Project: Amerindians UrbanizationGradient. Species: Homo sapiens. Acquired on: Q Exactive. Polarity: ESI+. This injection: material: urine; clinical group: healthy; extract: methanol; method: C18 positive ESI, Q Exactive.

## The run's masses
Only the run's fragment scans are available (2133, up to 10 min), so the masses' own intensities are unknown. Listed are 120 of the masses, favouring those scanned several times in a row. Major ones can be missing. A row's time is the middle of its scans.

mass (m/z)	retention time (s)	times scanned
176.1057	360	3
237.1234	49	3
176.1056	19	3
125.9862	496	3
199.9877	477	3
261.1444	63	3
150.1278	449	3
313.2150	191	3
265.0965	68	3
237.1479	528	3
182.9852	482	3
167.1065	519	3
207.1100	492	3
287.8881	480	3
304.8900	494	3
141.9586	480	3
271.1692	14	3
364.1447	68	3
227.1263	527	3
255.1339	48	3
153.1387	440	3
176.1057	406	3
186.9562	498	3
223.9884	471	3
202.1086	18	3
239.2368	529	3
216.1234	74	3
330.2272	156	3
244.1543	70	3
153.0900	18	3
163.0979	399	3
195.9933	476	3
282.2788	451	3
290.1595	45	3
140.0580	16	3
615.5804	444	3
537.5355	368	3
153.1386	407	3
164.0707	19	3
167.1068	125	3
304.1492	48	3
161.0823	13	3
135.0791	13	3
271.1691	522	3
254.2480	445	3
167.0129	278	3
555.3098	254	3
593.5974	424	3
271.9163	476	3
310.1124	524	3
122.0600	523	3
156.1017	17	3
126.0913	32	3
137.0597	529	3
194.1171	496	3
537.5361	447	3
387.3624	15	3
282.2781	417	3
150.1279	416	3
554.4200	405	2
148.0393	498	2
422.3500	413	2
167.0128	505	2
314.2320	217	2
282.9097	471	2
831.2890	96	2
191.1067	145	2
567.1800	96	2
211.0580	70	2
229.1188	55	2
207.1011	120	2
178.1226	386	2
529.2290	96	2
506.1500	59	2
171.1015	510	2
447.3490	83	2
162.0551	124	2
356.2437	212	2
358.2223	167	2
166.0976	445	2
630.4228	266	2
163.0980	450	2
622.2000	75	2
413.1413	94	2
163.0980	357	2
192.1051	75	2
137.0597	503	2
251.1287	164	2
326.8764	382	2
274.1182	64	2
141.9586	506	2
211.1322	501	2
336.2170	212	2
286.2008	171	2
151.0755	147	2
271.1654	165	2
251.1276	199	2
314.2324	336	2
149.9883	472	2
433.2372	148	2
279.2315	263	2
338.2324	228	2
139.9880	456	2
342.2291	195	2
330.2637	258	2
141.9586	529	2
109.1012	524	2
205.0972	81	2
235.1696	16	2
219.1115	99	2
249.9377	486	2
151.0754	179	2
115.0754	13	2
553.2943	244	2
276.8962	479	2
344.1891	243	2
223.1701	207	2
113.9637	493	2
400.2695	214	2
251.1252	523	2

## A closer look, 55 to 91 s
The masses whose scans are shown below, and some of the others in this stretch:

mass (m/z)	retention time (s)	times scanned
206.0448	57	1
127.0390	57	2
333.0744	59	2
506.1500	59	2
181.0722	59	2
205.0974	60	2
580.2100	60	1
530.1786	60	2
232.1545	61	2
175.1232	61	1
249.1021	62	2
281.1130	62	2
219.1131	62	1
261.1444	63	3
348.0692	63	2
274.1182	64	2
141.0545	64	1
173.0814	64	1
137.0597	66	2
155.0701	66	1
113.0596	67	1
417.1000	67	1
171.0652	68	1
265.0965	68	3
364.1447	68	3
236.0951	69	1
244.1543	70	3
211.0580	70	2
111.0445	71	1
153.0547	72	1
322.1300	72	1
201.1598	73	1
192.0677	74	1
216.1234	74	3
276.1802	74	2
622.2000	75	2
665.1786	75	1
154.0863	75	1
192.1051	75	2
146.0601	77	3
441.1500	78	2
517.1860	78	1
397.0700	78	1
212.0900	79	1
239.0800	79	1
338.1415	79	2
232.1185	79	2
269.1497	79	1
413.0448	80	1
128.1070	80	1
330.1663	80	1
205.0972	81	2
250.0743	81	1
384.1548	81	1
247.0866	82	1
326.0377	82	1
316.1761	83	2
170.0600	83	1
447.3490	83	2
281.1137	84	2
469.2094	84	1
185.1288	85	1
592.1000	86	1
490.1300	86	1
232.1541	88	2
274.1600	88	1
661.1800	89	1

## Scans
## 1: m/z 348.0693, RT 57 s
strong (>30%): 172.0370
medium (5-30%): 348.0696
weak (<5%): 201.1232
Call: Neutral losses: C6H8O6 to 172.0370. Ion C14H15NNaO8+, likely [M+Na]+ of C14H15NO8; structure open. Class: Organooxygen compounds.
Ranked candidates for C14H15NO8 [M+Na]+: Dihyroxy-1H-indole glucuronide I, O=C(O)C1OC(Oc2cc3[nH]ccc3cc2O)C(O)C(O)C1O, p=0.08 | O=C1Nc2ccccc2C1OC1OC(C(=O)O)C(O)C(O)C1O (in silico), p=0.05 | none of these, p=0.87

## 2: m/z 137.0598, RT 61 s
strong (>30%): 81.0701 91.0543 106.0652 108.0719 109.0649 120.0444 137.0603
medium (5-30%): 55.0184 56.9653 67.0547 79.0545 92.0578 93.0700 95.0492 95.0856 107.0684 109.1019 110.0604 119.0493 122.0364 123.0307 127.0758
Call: Neutral losses: H2O to 119.0493, CO to 109.0649, CO2 to 93.0700, CH2O2 to 91.0543. Ion C8H9O2+, likely [M+H]+ of C8H8O2; structure open.
Ranked candidates for C8H8O2 [M+H]+: 4-ethylcyclohexa-3,5-diene-1,2-dione, CCC1=CC(=O)C(=O)C=C1, p=0.05 | 3-ethylcyclohexa-3,5-diene-1,2-dione, CCC1=CC=CC(=O)C1=O, p=0.05 | 2,6-Dimethylbenzoquinone, CC1=CC(=O)C=C(C)C1=O, p=0.04 | none of these, p=0.86

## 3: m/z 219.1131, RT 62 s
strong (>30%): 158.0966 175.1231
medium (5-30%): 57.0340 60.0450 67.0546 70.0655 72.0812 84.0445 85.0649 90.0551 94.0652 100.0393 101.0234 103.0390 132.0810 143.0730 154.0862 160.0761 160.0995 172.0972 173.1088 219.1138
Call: Assigned product ions: 175.1231 C11H15N2+, 158.0966 C11H12N+, 94.0652 C6H8N+, 72.0812 C4H10N+. Ion formula C12H15N2O2+; adduct and structure open.

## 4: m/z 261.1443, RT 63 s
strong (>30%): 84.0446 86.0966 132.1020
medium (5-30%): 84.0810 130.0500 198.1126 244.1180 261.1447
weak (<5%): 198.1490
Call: [M+H]+, C11H20N2O5, CC(C)CC(N=C(O)CCC(N)C(=O)O)C(=O)O, gamma-Glutamylleucine [level 2] A positional isomer or stereoisomer could give the same spectrum. (Organic acids and derivatives > Carboxylic acids and derivatives)

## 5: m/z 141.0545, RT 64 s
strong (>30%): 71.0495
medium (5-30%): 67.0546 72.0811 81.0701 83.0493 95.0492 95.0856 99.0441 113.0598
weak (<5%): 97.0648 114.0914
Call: Assigned ions: 113.0598 C6H9O2+, 99.0441 C5H7O2+, 95.0492 C6H7O+, 83.0493 C5H7O+, 71.0495 C4H7O+, 67.0546 C5H7+. Ion C7H9O3+, likely [M+H]+ of C7H8O3; structure open.

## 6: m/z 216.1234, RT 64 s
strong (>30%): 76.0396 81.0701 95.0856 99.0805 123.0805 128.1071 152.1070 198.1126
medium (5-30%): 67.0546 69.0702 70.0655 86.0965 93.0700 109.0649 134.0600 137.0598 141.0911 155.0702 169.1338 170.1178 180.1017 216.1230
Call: Ion C10H18NO4+, likely [M+H]+ of C10H17NO4; structure open. Class: Carboxylic acids and derivatives.

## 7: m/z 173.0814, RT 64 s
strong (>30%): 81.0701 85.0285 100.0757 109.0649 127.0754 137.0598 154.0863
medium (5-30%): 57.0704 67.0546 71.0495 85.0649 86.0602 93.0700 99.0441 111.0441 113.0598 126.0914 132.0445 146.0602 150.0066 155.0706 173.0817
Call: Ion formula C8H13O4+; adduct and structure open.

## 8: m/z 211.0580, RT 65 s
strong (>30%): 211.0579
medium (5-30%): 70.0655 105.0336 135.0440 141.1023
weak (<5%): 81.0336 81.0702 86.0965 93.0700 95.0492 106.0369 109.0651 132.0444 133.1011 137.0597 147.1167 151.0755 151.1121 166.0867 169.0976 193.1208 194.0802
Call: Fragments with one fitting formula: 109.0651 C7H9O+, 81.0702 C6H9+, 81.0336 C5H5O+. No formula scored well. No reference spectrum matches.

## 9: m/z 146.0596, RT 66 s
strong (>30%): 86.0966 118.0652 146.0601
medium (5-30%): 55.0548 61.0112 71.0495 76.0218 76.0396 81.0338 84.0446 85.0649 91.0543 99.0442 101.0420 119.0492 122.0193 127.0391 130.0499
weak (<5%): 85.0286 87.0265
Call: Ion formula C9H8NO+; adduct and structure open. May be an in-source fragment.

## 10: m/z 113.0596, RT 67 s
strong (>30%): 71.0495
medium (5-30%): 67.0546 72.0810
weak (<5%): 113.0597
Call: Fragment formulas: 71.0495 C4H7O+, 67.0546 C5H7+. Ion formula C6H9O2+; adduct and structure open.

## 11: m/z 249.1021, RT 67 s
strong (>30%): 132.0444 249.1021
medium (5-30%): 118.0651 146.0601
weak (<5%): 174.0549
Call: Assigned product ions: 146.0601 C9H8NO+, 132.0444 C8H6NO+, 118.0651 C8H8N+. Ion C16H13N2O+, likely [M+H]+ of C16H12N2O; structure open. Class: Indoles and derivatives.
Ranked candidates for C16H12N2O [M+H]+: 2-(1H-indol-3-yl)-1,2-dihydroindol-3-one, O=C1c2ccccc2NC1c1c[nH]c2ccccc12, p=0.33 | 3-(1H-indol-3-yl)-1,3-dihydroindol-2-one, OC1=Nc2ccccc2C1c1c[nH]c2ccccc12 (in silico), p=0.04 | 2-(1H-indol-3-ylmethylideneamino)benzaldehyde, O=Cc1ccccc1N=Cc1c[nH]c2ccccc12, p=0.04 | none of these, p=0.59

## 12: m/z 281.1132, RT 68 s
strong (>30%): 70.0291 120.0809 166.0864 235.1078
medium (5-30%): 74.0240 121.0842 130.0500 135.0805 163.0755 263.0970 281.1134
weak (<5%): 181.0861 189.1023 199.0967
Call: Neutral losses: CH2O2 to 235.1078. [M+H]+ of C13H16N2O5; best candidate, uncertain: beta-aspartyl-phenylalanine, NC(CC(=O)NC(Cc1ccccc1)C(=O)O)C(=O)O.
Ranked candidates for C13H16N2O5 [M+H]+: beta-aspartyl-phenylalanine, NC(CC(=O)NC(Cc1ccccc1)C(=O)O)C(=O)O, p=0.61 | Asp-Phe, NC(CC(=O)O)C(=O)NC(Cc1ccccc1)C(=O)O, p=0.05 | none of these, p=0.34

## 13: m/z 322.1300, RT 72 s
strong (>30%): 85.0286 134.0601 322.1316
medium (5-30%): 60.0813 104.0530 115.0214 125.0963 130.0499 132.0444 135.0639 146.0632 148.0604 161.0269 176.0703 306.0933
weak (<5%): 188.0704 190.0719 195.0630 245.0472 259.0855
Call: Tentative composition C13H24NO6S+. This scan alone may not settle the call.

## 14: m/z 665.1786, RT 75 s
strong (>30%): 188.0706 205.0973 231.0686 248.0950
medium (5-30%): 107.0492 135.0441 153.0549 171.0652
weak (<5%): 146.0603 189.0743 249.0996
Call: Fragments with one fitting formula: 153.0549 C8H9O3+, 107.0492 C7H7O+. No formula scored well. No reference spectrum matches.

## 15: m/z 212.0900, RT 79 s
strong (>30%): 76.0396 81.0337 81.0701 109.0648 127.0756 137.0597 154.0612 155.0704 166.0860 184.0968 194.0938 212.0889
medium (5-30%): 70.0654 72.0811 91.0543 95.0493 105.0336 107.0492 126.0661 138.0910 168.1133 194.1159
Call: Fragments with one fitting formula: 155.0704 C8H11O3+, 127.0756 C7H11O2+, 81.0701 C6H9+, 81.0337 C5H5O+, 76.0396 C2H6NO2+. No formula scored well. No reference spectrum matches.

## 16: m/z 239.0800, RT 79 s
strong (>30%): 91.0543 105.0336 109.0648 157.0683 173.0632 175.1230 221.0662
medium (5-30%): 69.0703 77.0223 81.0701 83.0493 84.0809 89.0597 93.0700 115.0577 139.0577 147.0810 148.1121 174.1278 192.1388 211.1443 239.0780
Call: Fragments with one fitting formula: 91.0543 C7H7+, 89.0597 C4H9O2+, 84.0809 C5H10N+, 83.0493 C5H7O+, 81.0701 C6H9+. Often a marker: 91.0543 (benzyl or tropylium); isomers are possible. No formula scored well. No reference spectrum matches.

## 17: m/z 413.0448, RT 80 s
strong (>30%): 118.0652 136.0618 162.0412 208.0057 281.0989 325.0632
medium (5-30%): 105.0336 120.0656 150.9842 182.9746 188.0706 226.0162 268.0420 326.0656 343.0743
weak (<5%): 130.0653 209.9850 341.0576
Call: Fragments with one fitting formula: 120.0656 C4H10NO3+, 118.0652 C8H8N+. No formula scored well. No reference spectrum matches.

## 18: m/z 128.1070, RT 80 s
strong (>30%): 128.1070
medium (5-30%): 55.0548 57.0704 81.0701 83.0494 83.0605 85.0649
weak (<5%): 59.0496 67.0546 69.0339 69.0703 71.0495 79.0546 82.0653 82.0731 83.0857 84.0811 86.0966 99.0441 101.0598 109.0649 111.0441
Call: Neutral losses: C2H2O to 86.0966, CH3NO to 83.0857, C2H7N to 83.0494, C2H6O to 82.0653. Ion C7H14NO+, likely [M+H]+ of C7H13NO; structure open.

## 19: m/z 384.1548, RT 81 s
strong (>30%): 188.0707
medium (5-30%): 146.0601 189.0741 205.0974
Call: Assigned product ions: 205.0974 C11H13N2O2+, 188.0707 C11H10NO2+, 146.0601 C9H8NO+. Tentative composition C20H22N3O5+. Class: Carboxylic acids and derivatives.

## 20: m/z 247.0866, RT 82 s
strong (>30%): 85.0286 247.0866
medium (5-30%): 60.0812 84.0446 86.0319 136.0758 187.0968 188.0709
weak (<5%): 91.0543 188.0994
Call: Ion formula C16H11N2O+; adduct and structure open. Another ion of the same compound would help confirm this.

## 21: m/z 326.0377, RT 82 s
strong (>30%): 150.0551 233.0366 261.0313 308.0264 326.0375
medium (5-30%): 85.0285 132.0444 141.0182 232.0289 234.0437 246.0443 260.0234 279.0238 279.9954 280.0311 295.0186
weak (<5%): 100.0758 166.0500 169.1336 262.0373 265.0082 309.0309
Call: Neutral losses: H2O to 308.0264, C2H6O to 279.9954. Likely Urothion, CSc1c(C(O)CO)sc2nc3nc(N)[nH]c(=O)c3nc12 (C11H11N5O3S2, [M+H]+).
Ranked candidates for C11H11N5O3S2 [M+H]+: Urothion, CSc1c(C(O)CO)sc2nc3nc(N)[nH]c(=O)c3nc12, p=0.77 | none of these, p=0.23

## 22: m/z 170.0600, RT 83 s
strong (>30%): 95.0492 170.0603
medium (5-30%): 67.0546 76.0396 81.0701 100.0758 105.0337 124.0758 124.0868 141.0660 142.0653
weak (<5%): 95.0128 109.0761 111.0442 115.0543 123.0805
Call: Tentative composition C11H8NO+.

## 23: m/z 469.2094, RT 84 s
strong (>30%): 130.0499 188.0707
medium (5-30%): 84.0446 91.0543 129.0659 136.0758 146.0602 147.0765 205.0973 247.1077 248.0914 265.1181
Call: Fragment formulas: 265.1181 C13H17N2O4+, 188.0707 C11H10NO2+, 130.0499 C5H8NO3+. Tentative composition C24H29N4O6+. Class: Carboxylic acids and derivatives.

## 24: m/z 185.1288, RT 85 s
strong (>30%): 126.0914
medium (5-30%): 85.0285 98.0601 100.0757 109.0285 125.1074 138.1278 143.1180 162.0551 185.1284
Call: Neutral losses: C2H2O to 143.1180, C2H4O2 to 125.1074. Fragment formulas: 126.0914 C7H12NO+, 125.1074 C7H13N2+. [M+H]+ of C9H16N2O2; best candidate, uncertain: N-[3-(2-oxopyrrolidin-1-yl)propyl]acetamide, CC(=O)NCCCN1CCCC1=O.
Ranked candidates for C9H16N2O2 [M+H]+: N-[3-(2-oxopyrrolidin-1-yl)propyl]acetamide, CC(=O)NCCCN1CCCC1=O, p=0.52 | none of these, p=0.48

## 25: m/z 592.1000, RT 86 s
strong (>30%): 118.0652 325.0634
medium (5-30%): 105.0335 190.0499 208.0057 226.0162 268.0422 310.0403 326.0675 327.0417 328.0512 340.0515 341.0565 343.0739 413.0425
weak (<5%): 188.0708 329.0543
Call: Fragments with one fitting formula: 118.0652 C8H8N+. Candidate ion formulas, none certain: C22H26NO16S+, score 0.26. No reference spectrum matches.

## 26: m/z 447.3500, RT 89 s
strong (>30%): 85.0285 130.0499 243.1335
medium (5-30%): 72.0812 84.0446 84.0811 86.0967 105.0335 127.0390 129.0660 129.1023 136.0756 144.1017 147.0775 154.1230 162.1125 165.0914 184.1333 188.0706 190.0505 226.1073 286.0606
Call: Fragments with one fitting formula: 130.0499 C5H8NO3+, 129.0660 C5H9N2O2+, 86.0967 C5H12N+, 85.0285 C4H5O2+, 84.0446 C4H6NO+. Often a marker: 86.0967 (leucine or isoleucine immonium), 84.0446 (glutamate or glutamine fragment); isomers are possible. No formula scored well. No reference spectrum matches.

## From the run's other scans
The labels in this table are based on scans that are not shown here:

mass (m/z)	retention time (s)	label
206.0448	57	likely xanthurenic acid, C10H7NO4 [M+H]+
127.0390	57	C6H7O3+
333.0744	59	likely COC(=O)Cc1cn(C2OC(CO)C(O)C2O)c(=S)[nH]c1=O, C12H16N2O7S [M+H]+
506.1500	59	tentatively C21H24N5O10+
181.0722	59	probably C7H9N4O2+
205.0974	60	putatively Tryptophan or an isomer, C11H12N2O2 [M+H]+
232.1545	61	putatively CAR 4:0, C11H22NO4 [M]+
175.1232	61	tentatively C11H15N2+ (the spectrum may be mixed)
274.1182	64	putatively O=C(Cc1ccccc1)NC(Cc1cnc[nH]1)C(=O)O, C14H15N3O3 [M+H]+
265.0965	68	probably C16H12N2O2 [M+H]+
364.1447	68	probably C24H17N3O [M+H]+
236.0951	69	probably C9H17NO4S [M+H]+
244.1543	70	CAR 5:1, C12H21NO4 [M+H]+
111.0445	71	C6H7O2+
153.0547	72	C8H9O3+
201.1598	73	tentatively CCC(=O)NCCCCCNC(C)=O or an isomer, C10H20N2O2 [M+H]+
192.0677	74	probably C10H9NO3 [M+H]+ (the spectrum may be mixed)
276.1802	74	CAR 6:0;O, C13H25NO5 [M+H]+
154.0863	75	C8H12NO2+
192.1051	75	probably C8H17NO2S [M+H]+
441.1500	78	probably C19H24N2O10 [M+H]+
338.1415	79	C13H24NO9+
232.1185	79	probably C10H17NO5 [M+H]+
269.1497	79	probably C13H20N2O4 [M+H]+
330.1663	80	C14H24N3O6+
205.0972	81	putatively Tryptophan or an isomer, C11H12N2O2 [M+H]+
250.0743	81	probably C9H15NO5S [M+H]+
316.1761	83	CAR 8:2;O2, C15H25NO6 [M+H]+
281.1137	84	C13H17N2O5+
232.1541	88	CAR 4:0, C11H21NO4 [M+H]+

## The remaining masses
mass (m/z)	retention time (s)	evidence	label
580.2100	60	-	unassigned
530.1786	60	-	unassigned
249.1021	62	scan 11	probably C16H12N2O [M+H]+
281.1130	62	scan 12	tentatively beta-aspartyl-phenylalanine, C13H16N2O5 [M+H]+
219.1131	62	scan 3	C12H15N2O2+
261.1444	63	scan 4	putatively gamma-Glutamylleucine or an isomer, C11H20N2O5 [M+H]+
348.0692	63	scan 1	probably C14H15NO8 [M+Na]+
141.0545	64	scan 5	probably C7H8O3 [M+H]+
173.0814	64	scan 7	C8H13O4+
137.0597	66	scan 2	probably C8H8O2 [M+H]+
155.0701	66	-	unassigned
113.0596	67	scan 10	C6H9O2+
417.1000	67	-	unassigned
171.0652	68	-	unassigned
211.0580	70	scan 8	unassigned
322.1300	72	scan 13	tentatively C13H24NO6S+
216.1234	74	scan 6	probably C10H17NO4 [M+H]+
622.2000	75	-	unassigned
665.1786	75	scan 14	unassigned
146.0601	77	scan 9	C9H8NO+
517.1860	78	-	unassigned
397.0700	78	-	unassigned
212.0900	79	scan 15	unassigned
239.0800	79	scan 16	unassigned
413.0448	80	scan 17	unassigned
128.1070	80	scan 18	probably C7H13NO [M+H]+
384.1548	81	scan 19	tentatively C20H22N3O5+
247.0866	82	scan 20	probably C16H11N2O+
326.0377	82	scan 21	likely Urothion, C11H11N5O3S2 [M+H]+
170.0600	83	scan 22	tentatively C11H8NO+
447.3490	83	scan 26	unassigned
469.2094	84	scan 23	tentatively C24H29N4O6+
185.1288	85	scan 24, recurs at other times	tentatively N-[3-(2-oxopyrrolidin-1-yl)propyl]acetamide, C9H16N2O2 [M+H]+ (perhaps background, or a peak's tail)
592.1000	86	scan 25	unassigned
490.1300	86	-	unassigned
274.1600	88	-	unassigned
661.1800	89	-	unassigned